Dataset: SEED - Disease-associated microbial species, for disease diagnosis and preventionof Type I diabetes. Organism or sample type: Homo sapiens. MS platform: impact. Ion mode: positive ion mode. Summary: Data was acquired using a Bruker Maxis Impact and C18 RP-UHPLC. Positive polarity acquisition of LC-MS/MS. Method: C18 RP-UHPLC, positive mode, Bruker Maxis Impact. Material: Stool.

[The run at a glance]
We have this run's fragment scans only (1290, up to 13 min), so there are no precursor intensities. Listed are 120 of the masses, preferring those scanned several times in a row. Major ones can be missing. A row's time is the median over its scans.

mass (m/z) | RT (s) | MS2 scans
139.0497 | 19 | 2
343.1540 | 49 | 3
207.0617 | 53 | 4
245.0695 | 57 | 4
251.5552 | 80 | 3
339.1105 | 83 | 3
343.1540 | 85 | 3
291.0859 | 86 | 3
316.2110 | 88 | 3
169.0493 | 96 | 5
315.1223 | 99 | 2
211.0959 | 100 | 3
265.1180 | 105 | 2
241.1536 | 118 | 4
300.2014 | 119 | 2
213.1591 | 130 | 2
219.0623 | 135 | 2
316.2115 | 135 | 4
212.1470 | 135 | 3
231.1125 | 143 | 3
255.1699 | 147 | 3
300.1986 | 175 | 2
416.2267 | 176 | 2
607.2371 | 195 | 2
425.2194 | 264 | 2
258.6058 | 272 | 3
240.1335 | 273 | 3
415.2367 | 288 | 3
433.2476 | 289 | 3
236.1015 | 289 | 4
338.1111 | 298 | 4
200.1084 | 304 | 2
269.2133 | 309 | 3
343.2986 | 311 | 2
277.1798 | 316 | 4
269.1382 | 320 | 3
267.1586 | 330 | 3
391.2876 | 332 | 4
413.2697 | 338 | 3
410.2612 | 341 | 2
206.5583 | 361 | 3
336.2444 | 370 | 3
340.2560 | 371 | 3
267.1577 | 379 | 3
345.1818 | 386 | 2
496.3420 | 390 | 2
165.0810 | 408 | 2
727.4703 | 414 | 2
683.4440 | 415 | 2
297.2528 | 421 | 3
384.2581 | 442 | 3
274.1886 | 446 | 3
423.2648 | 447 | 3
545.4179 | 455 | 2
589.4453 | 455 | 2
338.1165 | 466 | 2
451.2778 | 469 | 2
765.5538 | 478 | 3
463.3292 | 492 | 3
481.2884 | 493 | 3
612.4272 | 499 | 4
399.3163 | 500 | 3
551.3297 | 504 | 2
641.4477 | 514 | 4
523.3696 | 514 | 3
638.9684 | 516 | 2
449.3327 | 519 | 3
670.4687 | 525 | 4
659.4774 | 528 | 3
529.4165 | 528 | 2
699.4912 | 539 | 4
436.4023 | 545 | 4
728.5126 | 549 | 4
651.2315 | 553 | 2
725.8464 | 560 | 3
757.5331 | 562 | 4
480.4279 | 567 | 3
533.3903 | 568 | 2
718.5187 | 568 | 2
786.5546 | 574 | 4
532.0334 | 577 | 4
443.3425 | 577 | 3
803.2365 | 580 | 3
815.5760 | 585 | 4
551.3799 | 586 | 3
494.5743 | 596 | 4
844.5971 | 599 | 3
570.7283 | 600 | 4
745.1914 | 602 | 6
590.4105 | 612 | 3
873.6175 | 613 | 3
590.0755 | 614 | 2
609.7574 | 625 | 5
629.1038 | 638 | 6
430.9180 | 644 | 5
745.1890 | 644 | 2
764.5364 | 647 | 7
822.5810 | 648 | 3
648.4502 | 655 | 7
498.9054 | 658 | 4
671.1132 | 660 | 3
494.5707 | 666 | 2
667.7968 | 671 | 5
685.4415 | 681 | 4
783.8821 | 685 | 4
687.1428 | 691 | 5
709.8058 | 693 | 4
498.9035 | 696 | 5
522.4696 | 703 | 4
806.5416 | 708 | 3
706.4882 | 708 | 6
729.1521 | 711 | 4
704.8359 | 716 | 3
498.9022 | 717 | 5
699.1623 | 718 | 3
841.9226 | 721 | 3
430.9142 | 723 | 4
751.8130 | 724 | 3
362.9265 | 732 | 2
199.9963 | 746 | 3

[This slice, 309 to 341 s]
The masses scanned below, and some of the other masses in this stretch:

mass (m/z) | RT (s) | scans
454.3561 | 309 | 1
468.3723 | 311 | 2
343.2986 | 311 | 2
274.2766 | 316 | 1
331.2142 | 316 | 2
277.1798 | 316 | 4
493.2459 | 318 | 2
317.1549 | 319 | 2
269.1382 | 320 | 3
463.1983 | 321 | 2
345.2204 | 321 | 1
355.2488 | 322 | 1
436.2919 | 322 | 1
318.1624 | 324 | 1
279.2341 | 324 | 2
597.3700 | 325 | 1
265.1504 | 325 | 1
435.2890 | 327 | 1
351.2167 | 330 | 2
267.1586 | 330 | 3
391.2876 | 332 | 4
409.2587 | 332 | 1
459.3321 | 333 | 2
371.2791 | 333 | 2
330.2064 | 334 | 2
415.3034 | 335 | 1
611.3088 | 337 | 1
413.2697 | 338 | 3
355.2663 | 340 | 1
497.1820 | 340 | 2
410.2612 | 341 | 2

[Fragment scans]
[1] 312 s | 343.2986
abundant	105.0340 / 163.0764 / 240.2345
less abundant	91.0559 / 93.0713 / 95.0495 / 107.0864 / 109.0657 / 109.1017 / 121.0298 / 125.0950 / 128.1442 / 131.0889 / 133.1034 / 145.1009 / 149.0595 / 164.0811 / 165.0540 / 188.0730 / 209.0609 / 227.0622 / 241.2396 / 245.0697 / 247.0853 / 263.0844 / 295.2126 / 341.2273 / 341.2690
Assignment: Composition C19H39N2O3+; not identified further. This scan alone may not settle the call. Confidence 0.98.
Peak assignments:
- 240.2345 C15H30NO+
- 163.0764 C10H11O2+
- 149.0595 C9H9O2+
- 145.1009 C11H13+
- 128.1442 C8H18N+
- 125.0950 C8H13O+
- 121.0298 C7H5O2+
- 109.1017 C8H13+
- 109.0657 C7H9O+
- 107.0864 C8H11+
- 105.0340 C7H5O+
- 95.0495 C6H7O+
- 93.0713 C7H9+
- 91.0559 C7H7+

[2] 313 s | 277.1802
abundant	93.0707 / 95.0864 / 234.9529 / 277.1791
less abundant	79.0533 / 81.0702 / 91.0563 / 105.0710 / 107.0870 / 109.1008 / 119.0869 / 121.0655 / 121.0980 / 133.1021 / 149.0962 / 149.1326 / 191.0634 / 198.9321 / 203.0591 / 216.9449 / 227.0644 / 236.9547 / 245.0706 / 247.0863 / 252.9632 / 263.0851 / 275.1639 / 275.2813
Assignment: Composition C17H25O3+; not identified further. This scan alone may not settle the call.

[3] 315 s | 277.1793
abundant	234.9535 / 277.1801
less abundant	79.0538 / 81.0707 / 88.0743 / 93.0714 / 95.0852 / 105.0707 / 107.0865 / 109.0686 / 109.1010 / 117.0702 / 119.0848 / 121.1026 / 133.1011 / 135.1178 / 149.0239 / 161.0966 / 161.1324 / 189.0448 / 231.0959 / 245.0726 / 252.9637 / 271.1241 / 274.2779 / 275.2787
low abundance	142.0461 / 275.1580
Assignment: Composition C17H25O3+; not identified further. This scan alone may not settle the call.

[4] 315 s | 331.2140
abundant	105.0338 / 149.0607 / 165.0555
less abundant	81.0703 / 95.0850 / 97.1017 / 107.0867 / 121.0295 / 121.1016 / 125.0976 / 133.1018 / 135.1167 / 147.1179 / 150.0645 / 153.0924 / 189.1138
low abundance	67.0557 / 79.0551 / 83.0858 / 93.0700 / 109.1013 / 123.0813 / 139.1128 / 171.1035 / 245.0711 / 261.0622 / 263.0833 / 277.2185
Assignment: Ion formula probably C17H31O6+. Another ion of the same compound would help confirm this. Confidence 0.70.
Peak assignments:
- 189.1138 C9H17O4+
- 165.0555 C9H9O3+
- 153.0924 C9H13O2+
- 149.0607 C9H9O2+
- 147.1179 C11H15+
- 135.1167 C10H15+
- 133.1018 C10H13+
- 125.0976 C8H13O+
- 121.1016 C9H13+
- 121.0295 C7H5O2+
- 107.0867 C8H11+
- 105.0338 C7H5O+
- 97.1017 C7H13+
- 95.0850 C7H11+
- 81.0703 C6H9+

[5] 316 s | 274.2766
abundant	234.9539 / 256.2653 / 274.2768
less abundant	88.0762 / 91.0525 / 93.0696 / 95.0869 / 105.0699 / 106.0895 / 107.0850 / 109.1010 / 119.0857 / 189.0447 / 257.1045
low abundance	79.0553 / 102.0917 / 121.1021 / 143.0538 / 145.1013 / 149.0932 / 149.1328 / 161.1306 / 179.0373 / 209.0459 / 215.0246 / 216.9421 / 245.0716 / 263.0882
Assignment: Ion formula probably C16H36NO2+. This scan alone may not settle the call.

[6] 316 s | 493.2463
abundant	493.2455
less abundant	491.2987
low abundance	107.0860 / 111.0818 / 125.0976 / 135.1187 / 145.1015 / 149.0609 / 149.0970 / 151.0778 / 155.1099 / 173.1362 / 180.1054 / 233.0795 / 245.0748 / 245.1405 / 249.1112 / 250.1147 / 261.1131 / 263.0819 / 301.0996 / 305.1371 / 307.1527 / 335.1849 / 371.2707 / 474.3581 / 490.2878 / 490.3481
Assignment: Ion formula probably C24H38NaO9+. This scan alone may not settle the call.

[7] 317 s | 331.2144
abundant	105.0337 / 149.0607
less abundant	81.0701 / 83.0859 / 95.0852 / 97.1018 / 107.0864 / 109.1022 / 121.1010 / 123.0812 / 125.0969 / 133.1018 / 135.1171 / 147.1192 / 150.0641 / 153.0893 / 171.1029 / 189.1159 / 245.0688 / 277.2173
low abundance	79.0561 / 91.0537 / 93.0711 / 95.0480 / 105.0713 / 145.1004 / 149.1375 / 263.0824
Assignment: Ion formula probably C17H31O6+. Another ion of the same compound would help confirm this. Confidence 0.71.
Peak assignments:
- 171.1029 C9H15O3+
- 153.0893 C9H13O2+
- 149.0607 C9H9O2+
- 145.1004 C11H13+
- 135.1171 C10H15+
- 133.1018 C10H13+
- 125.0969 C8H13O+
- 123.0812 C8H11O+
- 121.1010 C9H13+
- 109.1022 C8H13+
- 107.0864 C8H11+
- 105.0713 C8H9+
- 105.0337 C7H5O+
- 97.1018 C7H13+
- 95.0852 C7H11+
- 95.0480 C6H7O+
- 93.0711 C7H9+
- 83.0859 C6H11+
- 81.0701 C6H9+

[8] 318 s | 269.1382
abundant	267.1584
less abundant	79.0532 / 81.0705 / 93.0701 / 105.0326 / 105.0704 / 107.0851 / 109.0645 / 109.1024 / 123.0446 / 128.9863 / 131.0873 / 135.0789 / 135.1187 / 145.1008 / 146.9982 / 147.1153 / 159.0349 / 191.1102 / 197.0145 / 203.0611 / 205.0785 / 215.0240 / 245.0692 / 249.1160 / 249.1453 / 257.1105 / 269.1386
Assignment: Ion formula probably C14H21O5+. This scan alone may not settle the call. Some main peaks are unassigned, so the spectrum may be mixed.

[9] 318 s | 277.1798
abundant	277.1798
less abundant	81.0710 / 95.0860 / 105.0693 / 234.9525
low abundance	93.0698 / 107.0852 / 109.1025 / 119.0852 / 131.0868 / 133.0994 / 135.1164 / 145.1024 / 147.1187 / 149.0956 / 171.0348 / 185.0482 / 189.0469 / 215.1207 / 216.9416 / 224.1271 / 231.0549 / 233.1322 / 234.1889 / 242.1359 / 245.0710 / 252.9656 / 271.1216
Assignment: Ion formula probably C17H25O3+.

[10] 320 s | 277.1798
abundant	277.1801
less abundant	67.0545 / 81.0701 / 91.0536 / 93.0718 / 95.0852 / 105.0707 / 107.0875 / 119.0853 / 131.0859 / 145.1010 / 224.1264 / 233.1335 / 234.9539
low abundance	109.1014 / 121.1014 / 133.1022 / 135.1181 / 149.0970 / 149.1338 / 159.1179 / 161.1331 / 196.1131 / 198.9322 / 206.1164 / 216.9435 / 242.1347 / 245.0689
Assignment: Ion formula probably C17H25O3+.

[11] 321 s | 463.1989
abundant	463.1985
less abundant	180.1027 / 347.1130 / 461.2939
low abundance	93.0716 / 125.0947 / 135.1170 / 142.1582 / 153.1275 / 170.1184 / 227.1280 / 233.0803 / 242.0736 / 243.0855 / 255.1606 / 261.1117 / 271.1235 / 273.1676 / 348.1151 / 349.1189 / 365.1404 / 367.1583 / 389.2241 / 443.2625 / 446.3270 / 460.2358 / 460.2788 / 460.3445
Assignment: Ion formula probably C22H32NaO9+. This scan alone may not settle the call. Confidence 0.76.
Peak assignments:
- 463.1985 C22H32NaO9+ precursor
- 347.1130 C16H20NaO7+
- 255.1606 C14H23O4+
- 227.1280 C12H19O4+
- 153.1275 C10H17O+
- 135.1170 C10H15+
- 93.0716 C7H9+

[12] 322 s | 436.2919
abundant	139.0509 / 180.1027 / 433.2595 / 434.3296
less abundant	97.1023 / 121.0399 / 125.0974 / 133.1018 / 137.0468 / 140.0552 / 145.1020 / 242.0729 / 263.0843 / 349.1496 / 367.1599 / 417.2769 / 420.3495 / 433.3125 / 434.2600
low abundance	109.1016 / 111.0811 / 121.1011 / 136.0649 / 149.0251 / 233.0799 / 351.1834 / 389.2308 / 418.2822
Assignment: Ion formula probably C24H39N2O5+. What was isolated is the M+1 isotope of that ion. Confidence 0.71.

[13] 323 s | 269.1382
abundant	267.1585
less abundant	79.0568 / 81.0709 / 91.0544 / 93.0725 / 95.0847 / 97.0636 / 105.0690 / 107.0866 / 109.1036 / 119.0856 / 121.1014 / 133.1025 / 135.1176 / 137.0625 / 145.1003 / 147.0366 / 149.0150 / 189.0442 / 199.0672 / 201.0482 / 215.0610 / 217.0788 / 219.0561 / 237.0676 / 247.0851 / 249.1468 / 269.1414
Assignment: Composition C14H21O5+; not identified further. This scan alone may not settle the call. Some main peaks are unassigned, so the spectrum may be mixed.

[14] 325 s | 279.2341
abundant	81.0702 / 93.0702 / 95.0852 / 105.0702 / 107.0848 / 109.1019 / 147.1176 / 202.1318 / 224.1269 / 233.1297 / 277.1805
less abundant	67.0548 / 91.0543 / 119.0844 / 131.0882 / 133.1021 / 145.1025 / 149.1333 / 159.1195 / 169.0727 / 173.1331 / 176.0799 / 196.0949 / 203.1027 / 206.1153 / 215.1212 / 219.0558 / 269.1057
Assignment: Composition C18H31O2+; not identified further. This scan alone may not settle the call. Some main peaks are unassigned, so the spectrum may be mixed.

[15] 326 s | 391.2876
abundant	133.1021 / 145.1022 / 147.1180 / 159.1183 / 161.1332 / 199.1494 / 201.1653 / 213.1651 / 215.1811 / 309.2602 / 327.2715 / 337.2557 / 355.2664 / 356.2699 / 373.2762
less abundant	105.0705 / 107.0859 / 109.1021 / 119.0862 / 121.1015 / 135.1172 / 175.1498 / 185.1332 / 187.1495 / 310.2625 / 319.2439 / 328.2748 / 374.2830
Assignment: Likely 12-Ketolithocholic acid, CC(CCC(=O)O)C1CCC2C3CCC4CC(O)CCC4(C)C3CC(=O)C12C or a close isomer (C24H38O4, [M+H]+). This scan alone may not settle the call. Confidence 0.75.
Candidates for C24H38O4 [M+H]+, with the chance of each:
- 12-Ketolithocholic acid, CC(CCC(=O)O)C1CCC2C3CCC4CC(O)CCC4(C)C3CC(=O)C12C, p=0.20
- 3a,7k-chenodeoxy-cholic-acid, CC(CCC(=O)O)C1CCC2C3C(=O)CC4CC(O)CCC4(C)C3CCC12C, p=0.06
- 3beta-Hydroxy-11-oxo-5beta-cholan-24-oic Acid, CC(CCC(=O)O)C1CCC2C3CCC4CC(O)CCC4(C)C3C(=O)CC12C, p=0.05
- 7beta-Hydroxy-12-oxo-5beta-cholan-24-oic Acid, CC(CCC(=O)O)C1CCC2C3C(O)CC4CCCCC4(C)C3CC(=O)C12C, p=0.04
- CC(CCC(=O)O)C1CCC2C3CC(=O)C4CC(O)CCC4(C)C3CCC12C, p=0.04
- other, p=0.61
Peak assignments:
- 373.2762 C24H37O3+ loss of H2O
- 355.2664 C24H35O2+ loss of 2 H2O
- 337.2557 C24H33O+ loss of 3 H2O
- 327.2715 C23H35O+ loss of CH2O2 + H2O
- 319.2439 C24H31+
- 309.2602 C23H33+
- 215.1811 C16H23+
- 213.1651 C16H21+
- 201.1653 C15H21+
- 199.1494 C15H19+
- 187.1495 C14H19+
- 185.1332 C14H17+
- 175.1498 C13H19+
- 161.1332 C12H17+
- 159.1183 C12H15+
- 147.1180 C11H15+
- 145.1022 C11H13+
- 135.1172 C10H15+
- 133.1021 C10H13+
- 121.1015 C9H13+
- 119.0862 C9H11+
- 109.1021 C8H13+
- 107.0859 C8H11+
- 105.0705 C8H9+

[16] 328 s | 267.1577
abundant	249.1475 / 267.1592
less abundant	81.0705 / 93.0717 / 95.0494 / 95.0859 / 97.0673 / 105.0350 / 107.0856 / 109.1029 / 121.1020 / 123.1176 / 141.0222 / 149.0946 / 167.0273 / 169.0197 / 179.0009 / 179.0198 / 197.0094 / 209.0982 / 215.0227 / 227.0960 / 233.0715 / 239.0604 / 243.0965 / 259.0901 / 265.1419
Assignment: Ion formula probably C15H23O4+. Confidence 0.57.
Peak assignments:
- 267.1592 C15H23O4+ precursor
- 249.1475 C15H21O3+ loss of H2O
- 149.0946 C10H13O+
- 123.1176 C9H15+
- 121.1020 C9H13+
- 109.1029 C8H13+
- 107.0856 C8H11+
- 105.0350 C7H5O+
- 95.0859 C7H11+
- 95.0494 C6H7O+
- 81.0705 C6H9+

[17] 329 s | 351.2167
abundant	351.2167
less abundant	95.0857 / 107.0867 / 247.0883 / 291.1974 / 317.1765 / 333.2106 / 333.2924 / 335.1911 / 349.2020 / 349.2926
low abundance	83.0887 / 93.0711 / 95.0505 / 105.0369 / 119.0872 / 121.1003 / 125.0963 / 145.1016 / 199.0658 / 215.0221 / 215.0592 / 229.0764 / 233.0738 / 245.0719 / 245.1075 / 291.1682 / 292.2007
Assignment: Ion formula probably C20H31O5+.

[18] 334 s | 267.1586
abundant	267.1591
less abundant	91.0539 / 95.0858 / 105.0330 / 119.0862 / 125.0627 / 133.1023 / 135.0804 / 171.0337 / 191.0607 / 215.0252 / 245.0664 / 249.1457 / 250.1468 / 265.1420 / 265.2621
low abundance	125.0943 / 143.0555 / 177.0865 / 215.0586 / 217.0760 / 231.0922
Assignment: Ion formula probably C15H23O4+.

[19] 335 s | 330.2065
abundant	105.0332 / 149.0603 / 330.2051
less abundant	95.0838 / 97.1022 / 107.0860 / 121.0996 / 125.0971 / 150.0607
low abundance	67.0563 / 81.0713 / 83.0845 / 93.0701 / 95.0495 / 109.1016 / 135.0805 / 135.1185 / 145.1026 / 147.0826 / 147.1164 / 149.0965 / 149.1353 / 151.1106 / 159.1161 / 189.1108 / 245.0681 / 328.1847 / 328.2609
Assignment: Ion formula probably C20H28NO3+. This scan alone may not settle the call. Confidence 0.72.
Peak assignments:
- 330.2051 C20H28NO3+ precursor
- 149.0603 C9H9O2+
- 125.0971 C8H13O+
- 121.0996 C9H13+
- 109.1016 C8H13+
- 107.0860 C8H11+
- 105.0332 C7H5O+
- 97.1022 C7H13+
- 95.0838 C7H11+
- 81.0713 C6H9+

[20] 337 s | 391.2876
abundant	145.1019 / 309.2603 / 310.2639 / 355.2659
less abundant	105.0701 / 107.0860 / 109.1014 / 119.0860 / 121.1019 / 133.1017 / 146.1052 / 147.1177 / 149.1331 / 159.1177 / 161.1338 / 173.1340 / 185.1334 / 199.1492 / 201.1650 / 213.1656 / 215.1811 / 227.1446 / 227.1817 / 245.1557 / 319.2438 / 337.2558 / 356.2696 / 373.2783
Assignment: C24H39O4+; most likely C24H38O4 as [M+H]+. No structure assigned. This scan alone may not settle the call. Confidence 0.87.
Peak assignments:
- 355.2659 C24H35O2+ loss of 2 H2O
- 337.2558 C24H33O+ loss of 3 H2O
- 319.2438 C24H31+
- 309.2603 C23H33+
- 245.1557 C16H21O2+
- 227.1817 C17H23+
- 215.1811 C16H23+
- 213.1656 C16H21+
- 201.1650 C15H21+
- 199.1492 C15H19+
- 185.1334 C14H17+
- 173.1340 C13H17+
- 161.1338 C12H17+
- 159.1177 C12H15+
- 149.1331 C11H17+
- 147.1177 C11H15+
- 145.1019 C11H13+
- 133.1017 C10H13+
- 121.1019 C9H13+
- 119.0860 C9H11+
- 109.1014 C8H13+
- 107.0860 C8H11+
- 105.0701 C8H9+

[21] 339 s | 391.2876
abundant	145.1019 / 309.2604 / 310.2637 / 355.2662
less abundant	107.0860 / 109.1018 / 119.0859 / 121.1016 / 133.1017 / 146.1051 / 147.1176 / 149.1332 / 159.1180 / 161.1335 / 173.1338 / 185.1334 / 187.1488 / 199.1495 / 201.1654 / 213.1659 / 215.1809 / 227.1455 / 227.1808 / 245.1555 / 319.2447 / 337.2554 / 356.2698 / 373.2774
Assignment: C24H39O4+; most likely C24H38O4 as [M+H]+. No structure assigned. This scan alone may not settle the call. Confidence 0.87.
Peak assignments:
- 373.2774 C24H37O3+ loss of H2O
- 355.2662 C24H35O2+ loss of 2 H2O
- 337.2554 C24H33O+ loss of 3 H2O
- 319.2447 C24H31+
- 309.2604 C23H33+
- 245.1555 C16H21O2+
- 227.1808 C17H23+
- 215.1809 C16H23+
- 213.1659 C16H21+
- 201.1654 C15H21+
- 199.1495 C15H19+
- 187.1488 C14H19+
- 185.1334 C14H17+
- 173.1338 C13H17+
- 161.1335 C12H17+
- 159.1180 C12H15+
- 149.1332 C11H17+
- 147.1176 C11H15+
- 145.1019 C11H13+
- 133.1017 C10H13+
- 121.1016 C9H13+
- 119.0859 C9H11+
- 109.1018 C8H13+
- 107.0860 C8H11+

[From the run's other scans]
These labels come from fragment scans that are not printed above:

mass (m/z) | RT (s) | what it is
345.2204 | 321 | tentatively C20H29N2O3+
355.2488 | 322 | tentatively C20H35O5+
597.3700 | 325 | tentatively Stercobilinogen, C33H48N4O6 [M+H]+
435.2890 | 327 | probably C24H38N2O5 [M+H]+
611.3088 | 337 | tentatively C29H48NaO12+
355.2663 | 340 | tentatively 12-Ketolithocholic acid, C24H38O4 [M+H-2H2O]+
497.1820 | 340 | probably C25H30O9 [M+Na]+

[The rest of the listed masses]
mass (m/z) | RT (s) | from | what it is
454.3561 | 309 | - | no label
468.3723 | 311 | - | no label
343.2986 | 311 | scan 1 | probably C19H39N2O3+
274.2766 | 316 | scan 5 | tentatively C16H36NO2+
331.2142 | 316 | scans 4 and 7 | tentatively C17H31O6+
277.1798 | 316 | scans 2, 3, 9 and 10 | probably C17H25O3+
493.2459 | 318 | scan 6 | tentatively C24H38NaO9+
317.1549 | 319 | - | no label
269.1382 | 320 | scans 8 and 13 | tentatively C14H21O5+ (the spectrum may be mixed)
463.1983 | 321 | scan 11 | tentatively C22H32NaO9+
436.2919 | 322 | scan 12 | perhaps an isotope peak of C24H39N2O5+
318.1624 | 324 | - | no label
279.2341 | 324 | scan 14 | probably C18H31O2+ (the spectrum may be mixed)
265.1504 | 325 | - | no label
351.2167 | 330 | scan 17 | tentatively C20H31O5+
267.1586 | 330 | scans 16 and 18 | tentatively C15H23O4+
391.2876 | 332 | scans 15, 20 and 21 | likely 12-Ketolithocholic acid or an isomer, C24H38O4 [M+H]+
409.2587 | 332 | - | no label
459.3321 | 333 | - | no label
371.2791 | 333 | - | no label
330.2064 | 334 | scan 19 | tentatively C20H28NO3+
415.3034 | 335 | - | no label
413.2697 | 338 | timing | probably [M+Na]+ of the molecule that gives 355.2663 (tentatively 12-Ketolithocholic acid)
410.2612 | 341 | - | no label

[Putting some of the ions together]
- At 340 s, 2 masses probably come from one molecule, tentatively 12-Ketolithocholic acid (C24H38O4): 355.2663 [M+H-2H2O]+ and 413.2697 [M+Na]+.